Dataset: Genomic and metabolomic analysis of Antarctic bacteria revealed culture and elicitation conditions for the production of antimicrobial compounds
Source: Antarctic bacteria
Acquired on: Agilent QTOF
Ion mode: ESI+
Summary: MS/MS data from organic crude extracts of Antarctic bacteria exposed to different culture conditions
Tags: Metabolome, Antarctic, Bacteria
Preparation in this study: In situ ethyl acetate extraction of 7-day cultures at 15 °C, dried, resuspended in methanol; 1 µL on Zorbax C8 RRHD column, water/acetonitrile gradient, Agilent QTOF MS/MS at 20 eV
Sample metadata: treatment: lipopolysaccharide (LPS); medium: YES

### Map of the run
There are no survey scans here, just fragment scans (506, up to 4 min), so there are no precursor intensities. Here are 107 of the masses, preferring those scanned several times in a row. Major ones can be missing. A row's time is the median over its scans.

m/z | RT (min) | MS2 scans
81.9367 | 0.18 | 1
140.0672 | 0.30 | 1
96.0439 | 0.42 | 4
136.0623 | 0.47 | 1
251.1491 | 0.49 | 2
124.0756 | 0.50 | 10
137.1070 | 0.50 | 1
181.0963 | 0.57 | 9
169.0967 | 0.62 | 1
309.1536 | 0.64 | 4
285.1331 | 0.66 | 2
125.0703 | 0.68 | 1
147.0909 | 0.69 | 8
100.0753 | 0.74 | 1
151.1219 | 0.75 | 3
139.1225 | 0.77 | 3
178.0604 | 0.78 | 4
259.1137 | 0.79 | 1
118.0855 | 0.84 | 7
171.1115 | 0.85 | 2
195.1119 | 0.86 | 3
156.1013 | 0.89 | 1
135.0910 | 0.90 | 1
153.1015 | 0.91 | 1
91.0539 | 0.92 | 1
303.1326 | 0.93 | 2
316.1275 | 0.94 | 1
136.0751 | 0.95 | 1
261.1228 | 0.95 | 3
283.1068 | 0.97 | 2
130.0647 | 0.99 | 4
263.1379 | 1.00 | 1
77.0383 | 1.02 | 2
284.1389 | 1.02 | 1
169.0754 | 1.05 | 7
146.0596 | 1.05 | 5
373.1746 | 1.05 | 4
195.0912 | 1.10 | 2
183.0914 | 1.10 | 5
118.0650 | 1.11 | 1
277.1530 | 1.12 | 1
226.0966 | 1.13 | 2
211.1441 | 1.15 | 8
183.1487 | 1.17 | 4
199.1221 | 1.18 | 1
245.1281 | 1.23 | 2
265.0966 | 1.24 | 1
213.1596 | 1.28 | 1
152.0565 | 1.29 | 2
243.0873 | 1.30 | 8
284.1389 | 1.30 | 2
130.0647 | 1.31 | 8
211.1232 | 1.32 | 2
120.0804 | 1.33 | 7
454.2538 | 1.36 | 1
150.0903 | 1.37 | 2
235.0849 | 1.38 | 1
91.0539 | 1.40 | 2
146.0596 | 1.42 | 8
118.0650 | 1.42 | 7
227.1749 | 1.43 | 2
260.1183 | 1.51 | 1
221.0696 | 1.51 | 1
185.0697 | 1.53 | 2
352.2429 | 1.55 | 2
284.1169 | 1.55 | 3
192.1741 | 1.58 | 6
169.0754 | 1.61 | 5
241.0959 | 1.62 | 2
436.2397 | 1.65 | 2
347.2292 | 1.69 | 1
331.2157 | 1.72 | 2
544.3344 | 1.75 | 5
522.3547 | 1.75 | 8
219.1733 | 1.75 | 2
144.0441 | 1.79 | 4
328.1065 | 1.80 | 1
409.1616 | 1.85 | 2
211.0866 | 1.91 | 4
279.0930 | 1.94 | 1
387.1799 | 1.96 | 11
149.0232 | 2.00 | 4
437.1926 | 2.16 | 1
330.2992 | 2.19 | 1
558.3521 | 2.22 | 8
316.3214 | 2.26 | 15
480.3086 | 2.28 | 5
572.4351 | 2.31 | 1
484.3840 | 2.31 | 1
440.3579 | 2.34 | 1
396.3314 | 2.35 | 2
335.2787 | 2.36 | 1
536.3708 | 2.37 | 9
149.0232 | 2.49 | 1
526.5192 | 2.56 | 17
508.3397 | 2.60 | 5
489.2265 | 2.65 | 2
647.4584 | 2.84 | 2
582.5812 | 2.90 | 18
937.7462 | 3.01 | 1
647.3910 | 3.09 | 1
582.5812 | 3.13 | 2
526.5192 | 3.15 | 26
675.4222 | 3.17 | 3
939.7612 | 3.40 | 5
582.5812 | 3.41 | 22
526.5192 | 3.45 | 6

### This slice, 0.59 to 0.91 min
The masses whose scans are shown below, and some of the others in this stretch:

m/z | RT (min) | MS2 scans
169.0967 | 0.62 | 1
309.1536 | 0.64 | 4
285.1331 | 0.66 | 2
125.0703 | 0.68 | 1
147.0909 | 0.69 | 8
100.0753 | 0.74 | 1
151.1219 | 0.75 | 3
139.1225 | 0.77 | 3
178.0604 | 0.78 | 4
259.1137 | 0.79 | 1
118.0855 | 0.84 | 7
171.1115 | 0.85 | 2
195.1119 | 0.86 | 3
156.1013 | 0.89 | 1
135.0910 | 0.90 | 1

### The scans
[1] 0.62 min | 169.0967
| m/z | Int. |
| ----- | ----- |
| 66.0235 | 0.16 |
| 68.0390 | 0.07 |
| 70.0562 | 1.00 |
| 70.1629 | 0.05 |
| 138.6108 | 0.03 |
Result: Tentative composition C8H13N2O2+. This scan alone may not settle the call. Some main peaks are unassigned, so the spectrum may be mixed.

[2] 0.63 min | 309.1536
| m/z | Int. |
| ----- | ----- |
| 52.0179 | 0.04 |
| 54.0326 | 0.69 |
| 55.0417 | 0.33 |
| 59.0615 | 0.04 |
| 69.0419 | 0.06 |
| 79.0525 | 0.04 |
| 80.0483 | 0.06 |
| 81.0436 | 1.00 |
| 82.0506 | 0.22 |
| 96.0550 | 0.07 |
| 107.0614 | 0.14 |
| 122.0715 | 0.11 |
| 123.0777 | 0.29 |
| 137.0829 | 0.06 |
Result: By mass alone: 54.0326 C3H4N+. Candidate ion formulas, none certain: C14H21N4O4+, score 0.09.

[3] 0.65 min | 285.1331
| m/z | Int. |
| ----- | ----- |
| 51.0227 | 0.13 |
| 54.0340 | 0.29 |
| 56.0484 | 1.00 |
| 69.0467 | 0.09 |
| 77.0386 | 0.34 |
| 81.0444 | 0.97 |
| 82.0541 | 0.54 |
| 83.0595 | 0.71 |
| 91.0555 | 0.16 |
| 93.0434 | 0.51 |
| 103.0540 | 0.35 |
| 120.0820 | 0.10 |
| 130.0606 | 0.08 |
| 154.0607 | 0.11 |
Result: Precursor loses C8H13NO5 to 82.0541. By mass alone: 103.0540 C8H7+, 77.0386 C6H5+, 56.0484 C3H6N+, 54.0340 C3H4N+. Candidate ion formulas, none certain: C15H17N4O2+, score 0.34.

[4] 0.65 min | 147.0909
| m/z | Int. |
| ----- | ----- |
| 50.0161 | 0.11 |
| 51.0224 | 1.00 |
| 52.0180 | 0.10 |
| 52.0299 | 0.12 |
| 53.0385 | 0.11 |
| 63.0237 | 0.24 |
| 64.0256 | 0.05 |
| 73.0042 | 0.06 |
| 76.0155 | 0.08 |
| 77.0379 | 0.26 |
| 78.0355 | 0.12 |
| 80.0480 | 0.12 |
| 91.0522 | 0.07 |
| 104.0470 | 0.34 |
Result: Tentatively Dimethylbenzimidazole, Cc1cc2nc[nH]c2cc1C (C9H10N2, [M+H]+). Confidence 0.52.
Peak formulas, by exact mass: 80.0480 C5H6N+; 77.0379 C6H5+; 63.0237 C5H3+; 53.0385 C4H5+; 52.0180 C3H2N+; 51.0224 C4H3+
Structure candidates for C9H10N2 [M+H]+, most likely first: 0.52 Dimethylbenzimidazole, Cc1cc2nc[nH]c2cc1C; 0.06 1,3-Dimethylpyrrolo[1,2-a]pyrazine, Cc1cn2cccc2c(C)n1; 0.05 3,4-Dimethylpyrrolo[1,2-a]pyrazine, Cc1ncc2cccn2c1C; 0.37 other

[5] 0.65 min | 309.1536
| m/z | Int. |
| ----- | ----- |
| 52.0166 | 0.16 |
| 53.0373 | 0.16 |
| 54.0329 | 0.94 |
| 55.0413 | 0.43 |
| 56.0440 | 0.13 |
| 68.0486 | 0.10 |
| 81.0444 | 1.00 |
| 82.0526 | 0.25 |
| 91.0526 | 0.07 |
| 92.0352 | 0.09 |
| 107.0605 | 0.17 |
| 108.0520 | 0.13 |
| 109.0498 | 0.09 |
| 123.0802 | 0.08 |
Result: By mass alone: 54.0329 C3H4N+, 52.0166 C3H2N+. Candidate ion formulas, none certain: C14H21N4O4+, score 0.12.

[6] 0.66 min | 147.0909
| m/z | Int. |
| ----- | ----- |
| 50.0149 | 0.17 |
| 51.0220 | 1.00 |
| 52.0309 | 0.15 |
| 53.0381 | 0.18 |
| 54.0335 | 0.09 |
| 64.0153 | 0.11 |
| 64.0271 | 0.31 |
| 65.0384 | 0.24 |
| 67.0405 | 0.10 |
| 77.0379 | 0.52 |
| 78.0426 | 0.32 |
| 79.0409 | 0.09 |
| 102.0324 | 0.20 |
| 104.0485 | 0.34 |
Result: Tentatively Dimethylbenzimidazole, Cc1cc2nc[nH]c2cc1C (C9H10N2, [M+H]+). Confidence 0.70.
Peak formulas, by exact mass: 104.0485 C7H6N+; 102.0324 C7H4N+; 77.0379 C6H5+; 65.0384 C5H5+; 54.0335 C3H4N+; 53.0381 C4H5+; 51.0220 C4H3+
Structure candidates for C9H10N2 [M+H]+, most likely first: 0.70 Dimethylbenzimidazole, Cc1cc2nc[nH]c2cc1C; 0.30 other

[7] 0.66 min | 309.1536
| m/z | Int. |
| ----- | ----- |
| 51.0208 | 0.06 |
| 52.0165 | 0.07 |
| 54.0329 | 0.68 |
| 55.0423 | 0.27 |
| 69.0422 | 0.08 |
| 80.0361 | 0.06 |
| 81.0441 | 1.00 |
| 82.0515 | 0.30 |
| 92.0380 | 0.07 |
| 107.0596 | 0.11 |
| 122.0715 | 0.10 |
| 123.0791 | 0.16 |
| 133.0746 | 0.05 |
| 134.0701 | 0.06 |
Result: By mass alone: 54.0329 C3H4N+, 52.0165 C3H2N+. Candidate ion formulas, none certain: C14H21N4O4+, score 0.12.

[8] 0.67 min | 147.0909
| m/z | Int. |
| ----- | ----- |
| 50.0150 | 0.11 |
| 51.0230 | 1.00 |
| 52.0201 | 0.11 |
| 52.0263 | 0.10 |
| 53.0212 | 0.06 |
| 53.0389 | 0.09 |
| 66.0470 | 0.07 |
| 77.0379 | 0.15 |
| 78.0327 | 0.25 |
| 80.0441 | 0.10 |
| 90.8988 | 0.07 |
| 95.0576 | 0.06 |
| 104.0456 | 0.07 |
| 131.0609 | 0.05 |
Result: Tentatively Dimethylbenzimidazole, Cc1cc2nc[nH]c2cc1C (C9H10N2, [M+H]+). Confidence 0.51.
Peak formulas, by exact mass: 131.0609 C8H7N2+; 78.0327 C5H4N+; 77.0379 C6H5+; 53.0389 C4H5+; 51.0230 C4H3+
Structure candidates for C9H10N2 [M+H]+, most likely first: 0.51 Dimethylbenzimidazole, Cc1cc2nc[nH]c2cc1C; 0.06 1,3-Dimethylpyrrolo[1,2-a]pyrazine, Cc1cn2cccc2c(C)n1; 0.05 3,4-Dimethylpyrrolo[1,2-a]pyrazine, Cc1ncc2cccn2c1C; 0.38 other

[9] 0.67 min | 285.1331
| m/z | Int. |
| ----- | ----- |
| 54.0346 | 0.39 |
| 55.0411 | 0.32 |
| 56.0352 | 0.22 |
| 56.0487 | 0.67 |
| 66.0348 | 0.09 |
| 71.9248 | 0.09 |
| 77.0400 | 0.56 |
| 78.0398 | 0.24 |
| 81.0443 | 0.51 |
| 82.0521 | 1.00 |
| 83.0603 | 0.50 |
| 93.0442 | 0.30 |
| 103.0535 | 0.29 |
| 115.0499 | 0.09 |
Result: By mass alone: 83.0603 C4H7N2+, 66.0348 C4H4N+, 56.0487 C3H6N+, 54.0346 C3H4N+.

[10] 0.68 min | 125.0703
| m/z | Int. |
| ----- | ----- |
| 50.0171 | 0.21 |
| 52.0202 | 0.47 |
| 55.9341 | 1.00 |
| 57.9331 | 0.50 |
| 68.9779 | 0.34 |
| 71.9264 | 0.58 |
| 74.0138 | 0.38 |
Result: Tentative composition C6H9N2O+. This scan alone may not settle the call. Some main peaks are unassigned, so the spectrum may be mixed.

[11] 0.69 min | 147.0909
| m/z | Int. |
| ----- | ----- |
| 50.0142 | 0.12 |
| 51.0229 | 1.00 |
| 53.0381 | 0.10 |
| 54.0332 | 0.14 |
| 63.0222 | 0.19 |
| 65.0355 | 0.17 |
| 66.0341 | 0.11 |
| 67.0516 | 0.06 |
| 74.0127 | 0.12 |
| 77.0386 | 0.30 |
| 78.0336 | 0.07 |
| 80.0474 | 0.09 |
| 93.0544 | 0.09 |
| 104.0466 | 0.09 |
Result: Tentatively Dimethylbenzimidazole, Cc1cc2nc[nH]c2cc1C (C9H10N2, [M+H]+). Confidence 0.51.
Peak formulas, by exact mass: 78.0336 C5H4N+; 77.0386 C6H5+; 66.0341 C4H4N+; 63.0222 C5H3+; 54.0332 C3H4N+; 53.0381 C4H5+; 51.0229 C4H3+
Structure candidates for C9H10N2 [M+H]+, most likely first: 0.51 Dimethylbenzimidazole, Cc1cc2nc[nH]c2cc1C; 0.06 1,3-Dimethylpyrrolo[1,2-a]pyrazine, Cc1cn2cccc2c(C)n1; 0.05 3,4-Dimethylpyrrolo[1,2-a]pyrazine, Cc1ncc2cccn2c1C; 0.38 other

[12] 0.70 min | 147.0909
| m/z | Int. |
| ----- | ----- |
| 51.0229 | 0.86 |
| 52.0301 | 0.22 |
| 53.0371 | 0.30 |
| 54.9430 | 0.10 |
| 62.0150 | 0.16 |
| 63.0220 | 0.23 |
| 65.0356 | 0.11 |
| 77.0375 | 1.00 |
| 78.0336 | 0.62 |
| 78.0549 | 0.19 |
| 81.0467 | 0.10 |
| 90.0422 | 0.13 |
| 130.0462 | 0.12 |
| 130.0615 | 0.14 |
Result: Tentatively Dimethylbenzimidazole, Cc1cc2nc[nH]c2cc1C (C9H10N2, [M+H]+). Confidence 0.50.
Peak formulas, by exact mass: 78.0336 C5H4N+; 77.0375 C6H5+; 63.0220 C5H3+; 53.0371 C4H5+; 51.0229 C4H3+
Structure candidates for C9H10N2 [M+H]+, most likely first: 0.50 Dimethylbenzimidazole, Cc1cc2nc[nH]c2cc1C; 0.06 1,3-Dimethylpyrrolo[1,2-a]pyrazine, Cc1cn2cccc2c(C)n1; 0.05 3,4-Dimethylpyrrolo[1,2-a]pyrazine, Cc1ncc2cccn2c1C; 0.39 other

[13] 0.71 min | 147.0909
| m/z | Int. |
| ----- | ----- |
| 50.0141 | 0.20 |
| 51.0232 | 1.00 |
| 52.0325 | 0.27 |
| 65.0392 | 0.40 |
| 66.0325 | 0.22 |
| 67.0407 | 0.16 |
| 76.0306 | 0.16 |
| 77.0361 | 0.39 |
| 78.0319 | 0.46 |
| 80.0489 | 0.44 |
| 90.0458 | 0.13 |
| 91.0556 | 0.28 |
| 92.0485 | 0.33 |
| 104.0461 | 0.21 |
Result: Likely formula C9H10N2 ([M+H]+, ion C9H11N2+). Confidence 0.76.
Peak formulas, by exact mass: 92.0485 C6H6N+; 91.0556 C7H7+; 80.0489 C5H6N+; 66.0325 C4H4N+; 65.0392 C5H5+; 51.0232 C4H3+
Structure candidates for C9H10N2 [M+H]+, most likely first: 0.48 Dimethylbenzimidazole, Cc1cc2nc[nH]c2cc1C; 0.06 1,3-Dimethylpyrrolo[1,2-a]pyrazine, Cc1cn2cccc2c(C)n1; 0.05 3,4-Dimethylpyrrolo[1,2-a]pyrazine, Cc1ncc2cccn2c1C; 0.41 other

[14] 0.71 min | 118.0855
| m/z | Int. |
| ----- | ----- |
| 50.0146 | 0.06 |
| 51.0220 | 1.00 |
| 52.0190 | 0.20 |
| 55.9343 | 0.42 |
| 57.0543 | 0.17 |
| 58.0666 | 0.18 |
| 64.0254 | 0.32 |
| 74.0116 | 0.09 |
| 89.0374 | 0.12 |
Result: Ion formula C5H12NO2+; adduct and structure open. This scan alone may not settle the call. Some main peaks are unassigned, so the spectrum may be mixed.

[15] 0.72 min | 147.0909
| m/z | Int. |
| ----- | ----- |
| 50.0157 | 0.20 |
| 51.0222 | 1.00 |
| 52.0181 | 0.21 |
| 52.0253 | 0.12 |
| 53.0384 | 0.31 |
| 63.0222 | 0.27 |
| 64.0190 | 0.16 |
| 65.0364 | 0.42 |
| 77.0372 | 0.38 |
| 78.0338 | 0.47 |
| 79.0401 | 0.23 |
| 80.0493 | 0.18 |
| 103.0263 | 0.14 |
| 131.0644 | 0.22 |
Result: Tentatively Dimethylbenzimidazole, Cc1cc2nc[nH]c2cc1C (C9H10N2, [M+H]+). Confidence 0.51.
Peak formulas, by exact mass: 80.0493 C5H6N+; 78.0338 C5H4N+; 77.0372 C6H5+; 64.0190 C4H2N+; 63.0222 C5H3+; 53.0384 C4H5+; 52.0181 C3H2N+; 51.0222 C4H3+
Structure candidates for C9H10N2 [M+H]+, most likely first: 0.51 Dimethylbenzimidazole, Cc1cc2nc[nH]c2cc1C; 0.06 1,3-Dimethylpyrrolo[1,2-a]pyrazine, Cc1cn2cccc2c(C)n1; 0.05 3,4-Dimethylpyrrolo[1,2-a]pyrazine, Cc1ncc2cccn2c1C; 0.38 other

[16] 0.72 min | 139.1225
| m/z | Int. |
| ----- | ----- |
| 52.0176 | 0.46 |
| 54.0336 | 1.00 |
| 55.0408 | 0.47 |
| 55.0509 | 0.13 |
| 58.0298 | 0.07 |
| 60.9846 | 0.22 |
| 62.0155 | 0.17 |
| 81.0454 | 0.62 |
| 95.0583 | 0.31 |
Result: Ion formula C8H15N2+; adduct and structure open. This scan alone may not settle the call. Confidence 0.95.
Peak formulas, by exact mass: 81.0454 C4H5N2+; 54.0336 C3H4N+; 52.0176 C3H2N+

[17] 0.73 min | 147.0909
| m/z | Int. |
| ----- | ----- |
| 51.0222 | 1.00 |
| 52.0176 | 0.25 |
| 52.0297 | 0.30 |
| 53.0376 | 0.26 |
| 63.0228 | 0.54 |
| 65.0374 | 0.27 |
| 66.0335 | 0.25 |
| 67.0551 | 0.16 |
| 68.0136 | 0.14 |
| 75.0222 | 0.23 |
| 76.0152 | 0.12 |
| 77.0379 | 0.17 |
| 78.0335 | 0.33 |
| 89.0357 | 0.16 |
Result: Likely formula C9H10N2 ([M+H]+, ion C9H11N2+). Confidence 0.78.
Peak formulas, by exact mass: 78.0335 C5H4N+; 77.0379 C6H5+; 67.0551 C5H7+; 66.0335 C4H4N+; 65.0374 C5H5+; 63.0228 C5H3+; 53.0376 C4H5+; 52.0176 C3H2N+; 51.0222 C4H3+
Structure candidates for C9H10N2 [M+H]+, most likely first: 0.50 Dimethylbenzimidazole, Cc1cc2nc[nH]c2cc1C; 0.06 1,3-Dimethylpyrrolo[1,2-a]pyrazine, Cc1cn2cccc2c(C)n1; 0.05 3,4-Dimethylpyrrolo[1,2-a]pyrazine, Cc1ncc2cccn2c1C; 0.39 other

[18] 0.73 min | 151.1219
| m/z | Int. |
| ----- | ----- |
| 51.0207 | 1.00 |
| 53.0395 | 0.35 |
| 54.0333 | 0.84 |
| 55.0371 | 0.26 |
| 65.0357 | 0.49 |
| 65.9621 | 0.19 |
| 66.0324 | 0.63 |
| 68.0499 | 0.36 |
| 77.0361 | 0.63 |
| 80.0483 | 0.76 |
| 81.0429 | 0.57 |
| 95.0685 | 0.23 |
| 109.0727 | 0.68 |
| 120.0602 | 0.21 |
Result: Tentative composition C9H15N2+. Confidence 0.64.
Peak formulas, by exact mass: 81.0429 C4H5N2+; 80.0483 C5H6N+; 68.0499 C4H6N+; 66.0324 C4H4N+; 54.0333 C3H4N+; 53.0395 C4H5+
Structure candidates for C9H14N2 [M+H]+, most likely first: 0.14 4-methyl-2-prop-2-enyl-2,3-dihydropyridin-6-amine, C=CCC1CC(C)=CC(N)=N1; 0.86 other

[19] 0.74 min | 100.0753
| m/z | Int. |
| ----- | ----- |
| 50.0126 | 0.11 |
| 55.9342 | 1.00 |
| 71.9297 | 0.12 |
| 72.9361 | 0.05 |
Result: Tentative composition C5H10NO+. Some main peaks are unassigned, so the spectrum may be mixed.

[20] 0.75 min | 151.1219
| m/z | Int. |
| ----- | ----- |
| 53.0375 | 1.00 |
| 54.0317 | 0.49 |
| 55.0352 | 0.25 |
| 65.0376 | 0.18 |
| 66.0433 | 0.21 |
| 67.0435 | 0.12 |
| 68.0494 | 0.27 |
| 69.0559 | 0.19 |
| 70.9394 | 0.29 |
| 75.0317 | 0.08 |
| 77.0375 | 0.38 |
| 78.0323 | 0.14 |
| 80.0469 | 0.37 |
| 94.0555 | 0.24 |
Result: Likely formula C9H14N2 ([M+H]+, ion C9H15N2+). Confidence 0.82.
Peak formulas, by exact mass: 78.0323 C5H4N+; 77.0375 C6H5+; 68.0494 C4H6N+; 65.0376 C5H5+; 53.0375 C4H5+
Structure candidates for C9H14N2 [M+H]+, most likely first: 0.12 4-methyl-2-prop-2-enyl-2,3-dihydropyridin-6-amine, C=CCC1CC(C)=CC(N)=N1; 0.08 CC1=CC(N)=NC2CCCC12; 0.04 N#CCCCCN1C=CCC1 (in silico); 0.76 other

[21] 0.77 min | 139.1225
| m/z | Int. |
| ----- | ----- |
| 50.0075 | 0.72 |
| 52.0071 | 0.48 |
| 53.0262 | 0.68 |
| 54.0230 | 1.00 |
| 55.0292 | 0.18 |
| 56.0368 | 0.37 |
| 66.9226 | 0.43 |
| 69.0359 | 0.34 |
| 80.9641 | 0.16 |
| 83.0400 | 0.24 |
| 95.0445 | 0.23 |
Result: Tentative composition C8H15N2+. Some main peaks are unassigned, so the spectrum may be mixed.

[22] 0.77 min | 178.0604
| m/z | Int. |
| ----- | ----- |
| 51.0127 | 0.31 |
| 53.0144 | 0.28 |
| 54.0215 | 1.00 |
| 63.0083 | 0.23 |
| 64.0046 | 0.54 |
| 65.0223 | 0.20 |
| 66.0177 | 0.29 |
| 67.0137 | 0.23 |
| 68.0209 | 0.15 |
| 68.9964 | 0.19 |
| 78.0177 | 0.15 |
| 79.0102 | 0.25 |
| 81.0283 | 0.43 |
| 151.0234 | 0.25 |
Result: Tentative composition C8H8N3O2+. This scan alone may not settle the call. Some main peaks are unassigned, so the spectrum may be mixed.

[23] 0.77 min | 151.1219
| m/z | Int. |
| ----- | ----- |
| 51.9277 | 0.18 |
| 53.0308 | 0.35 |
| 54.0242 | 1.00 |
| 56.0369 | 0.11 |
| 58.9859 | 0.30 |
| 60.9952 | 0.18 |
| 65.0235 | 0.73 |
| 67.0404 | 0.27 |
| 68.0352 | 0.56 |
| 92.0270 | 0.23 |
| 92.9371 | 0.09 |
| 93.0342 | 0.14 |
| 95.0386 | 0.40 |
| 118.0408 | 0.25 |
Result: Tentative composition C9H15N2+. This scan alone may not settle the call. Some main peaks are unassigned, so the spectrum may be mixed.

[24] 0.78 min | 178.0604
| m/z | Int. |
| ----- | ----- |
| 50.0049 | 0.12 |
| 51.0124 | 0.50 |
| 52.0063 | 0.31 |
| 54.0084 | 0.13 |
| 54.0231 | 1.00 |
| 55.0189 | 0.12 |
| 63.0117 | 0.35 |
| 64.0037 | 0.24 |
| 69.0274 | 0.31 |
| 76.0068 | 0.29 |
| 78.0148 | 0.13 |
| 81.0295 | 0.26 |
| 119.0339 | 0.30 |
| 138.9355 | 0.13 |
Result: Tentative composition C8H8N3O2+. This scan alone may not settle the call. Some main peaks are unassigned, so the spectrum may be mixed.

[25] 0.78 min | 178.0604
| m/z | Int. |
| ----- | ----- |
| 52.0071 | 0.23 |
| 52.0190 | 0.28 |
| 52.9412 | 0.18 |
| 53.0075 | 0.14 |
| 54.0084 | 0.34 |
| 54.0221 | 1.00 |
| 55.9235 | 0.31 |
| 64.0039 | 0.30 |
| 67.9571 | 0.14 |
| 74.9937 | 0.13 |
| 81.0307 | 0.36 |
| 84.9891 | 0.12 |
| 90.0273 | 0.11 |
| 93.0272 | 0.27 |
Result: Tentative composition C8H8N3O2+. This scan alone may not settle the call. Confidence 0.72.
Peak formulas, by exact mass: 52.0190 C3H2N+

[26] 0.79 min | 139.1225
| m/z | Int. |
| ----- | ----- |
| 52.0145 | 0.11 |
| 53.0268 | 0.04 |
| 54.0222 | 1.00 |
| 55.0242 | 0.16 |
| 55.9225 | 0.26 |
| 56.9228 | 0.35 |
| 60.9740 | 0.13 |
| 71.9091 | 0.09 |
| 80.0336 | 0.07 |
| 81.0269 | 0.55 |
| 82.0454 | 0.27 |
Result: Tentative composition C8H15N2+. Some main peaks are unassigned, so the spectrum may be mixed.

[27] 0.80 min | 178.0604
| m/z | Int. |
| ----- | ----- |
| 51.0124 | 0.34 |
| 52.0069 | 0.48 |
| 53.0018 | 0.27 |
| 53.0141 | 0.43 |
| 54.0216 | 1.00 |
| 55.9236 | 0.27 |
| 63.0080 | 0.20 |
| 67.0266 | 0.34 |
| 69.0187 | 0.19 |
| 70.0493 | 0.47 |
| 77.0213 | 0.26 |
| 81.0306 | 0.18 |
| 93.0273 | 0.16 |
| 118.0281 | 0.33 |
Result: Tentative composition C8H8N3O2+. Confidence 0.51.
Peak formulas, by exact mass: 118.0281 C7H4NO+; 53.0141 C2HN2+; 53.0018 C3HO+

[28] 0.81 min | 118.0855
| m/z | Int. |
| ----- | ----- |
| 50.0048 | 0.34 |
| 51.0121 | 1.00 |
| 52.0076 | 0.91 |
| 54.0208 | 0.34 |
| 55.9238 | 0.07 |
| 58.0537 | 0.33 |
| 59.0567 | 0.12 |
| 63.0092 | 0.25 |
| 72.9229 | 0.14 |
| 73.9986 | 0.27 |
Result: Tentative composition C5H12NO2+. This scan alone may not settle the call. Some main peaks are unassigned, so the spectrum may be mixed.

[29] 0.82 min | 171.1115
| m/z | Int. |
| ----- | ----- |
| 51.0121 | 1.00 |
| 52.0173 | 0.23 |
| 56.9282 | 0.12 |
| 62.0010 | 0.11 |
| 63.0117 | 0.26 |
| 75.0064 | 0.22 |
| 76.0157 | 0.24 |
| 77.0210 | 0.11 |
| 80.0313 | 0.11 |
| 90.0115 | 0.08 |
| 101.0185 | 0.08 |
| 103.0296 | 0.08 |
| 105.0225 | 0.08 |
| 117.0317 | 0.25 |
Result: Tentative composition C8H15N2O2+. This scan alone may not settle the call. Some main peaks are unassigned, so the spectrum may be mixed.

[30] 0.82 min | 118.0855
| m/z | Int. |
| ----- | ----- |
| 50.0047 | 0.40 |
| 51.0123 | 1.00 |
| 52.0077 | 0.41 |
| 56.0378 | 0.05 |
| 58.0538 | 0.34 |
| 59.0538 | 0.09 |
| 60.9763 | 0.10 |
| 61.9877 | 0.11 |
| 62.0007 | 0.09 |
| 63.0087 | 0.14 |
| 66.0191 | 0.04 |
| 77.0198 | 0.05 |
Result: Ion formula C5H12NO2+; adduct and structure open. This scan alone may not settle the call. Some main peaks are unassigned, so the spectrum may be mixed.

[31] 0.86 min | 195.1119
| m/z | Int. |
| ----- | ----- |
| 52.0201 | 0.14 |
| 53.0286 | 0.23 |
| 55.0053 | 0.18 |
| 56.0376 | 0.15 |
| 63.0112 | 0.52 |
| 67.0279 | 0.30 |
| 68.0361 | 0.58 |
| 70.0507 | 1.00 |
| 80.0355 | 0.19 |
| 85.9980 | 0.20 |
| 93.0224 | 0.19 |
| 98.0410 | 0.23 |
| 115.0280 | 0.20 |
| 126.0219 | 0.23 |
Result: Likely formula C10H14N2O2 ([M+H]+, ion C10H15N2O2+). This scan alone may not settle the call. Confidence 0.75.
Peak formulas, by exact mass: 67.0279 C3H3N2+

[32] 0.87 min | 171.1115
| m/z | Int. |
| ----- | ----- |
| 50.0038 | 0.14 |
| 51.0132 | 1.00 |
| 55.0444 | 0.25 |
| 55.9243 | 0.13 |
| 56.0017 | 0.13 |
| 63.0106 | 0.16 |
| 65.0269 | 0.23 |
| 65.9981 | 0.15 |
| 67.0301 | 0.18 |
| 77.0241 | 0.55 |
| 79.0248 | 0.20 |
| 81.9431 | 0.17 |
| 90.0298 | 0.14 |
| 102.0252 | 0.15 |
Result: Tentative composition C8H15N2O2+. This scan alone may not settle the call. Some main peaks are unassigned, so the spectrum may be mixed.

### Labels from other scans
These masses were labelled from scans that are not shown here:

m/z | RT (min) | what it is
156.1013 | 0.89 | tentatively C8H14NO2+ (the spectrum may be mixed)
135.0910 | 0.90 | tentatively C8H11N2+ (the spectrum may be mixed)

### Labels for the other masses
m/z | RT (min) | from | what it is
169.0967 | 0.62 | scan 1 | tentatively C8H13N2O2+ (the spectrum may be mixed)
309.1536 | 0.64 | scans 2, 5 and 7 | unlabelled
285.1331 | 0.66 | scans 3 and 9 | unlabelled
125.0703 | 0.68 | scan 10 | tentatively C6H9N2O+ (the spectrum may be mixed)
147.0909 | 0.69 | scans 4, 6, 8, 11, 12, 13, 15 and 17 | tentatively Dimethylbenzimidazole, C9H10N2 [M+H]+
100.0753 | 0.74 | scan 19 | tentatively C5H10NO+ (the spectrum may be mixed)
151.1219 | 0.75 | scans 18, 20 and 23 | probably C9H14N2 [M+H]+
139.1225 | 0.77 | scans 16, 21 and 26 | probably C8H15N2+
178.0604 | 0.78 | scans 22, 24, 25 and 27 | tentatively C8H8N3O2+ (the spectrum may be mixed)
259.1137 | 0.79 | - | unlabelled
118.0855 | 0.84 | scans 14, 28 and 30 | probably C5H12NO2+ (the spectrum may be mixed)
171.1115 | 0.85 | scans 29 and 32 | tentatively C8H15N2O2+ (the spectrum may be mixed)
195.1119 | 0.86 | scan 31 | probably C10H14N2O2 [M+H]+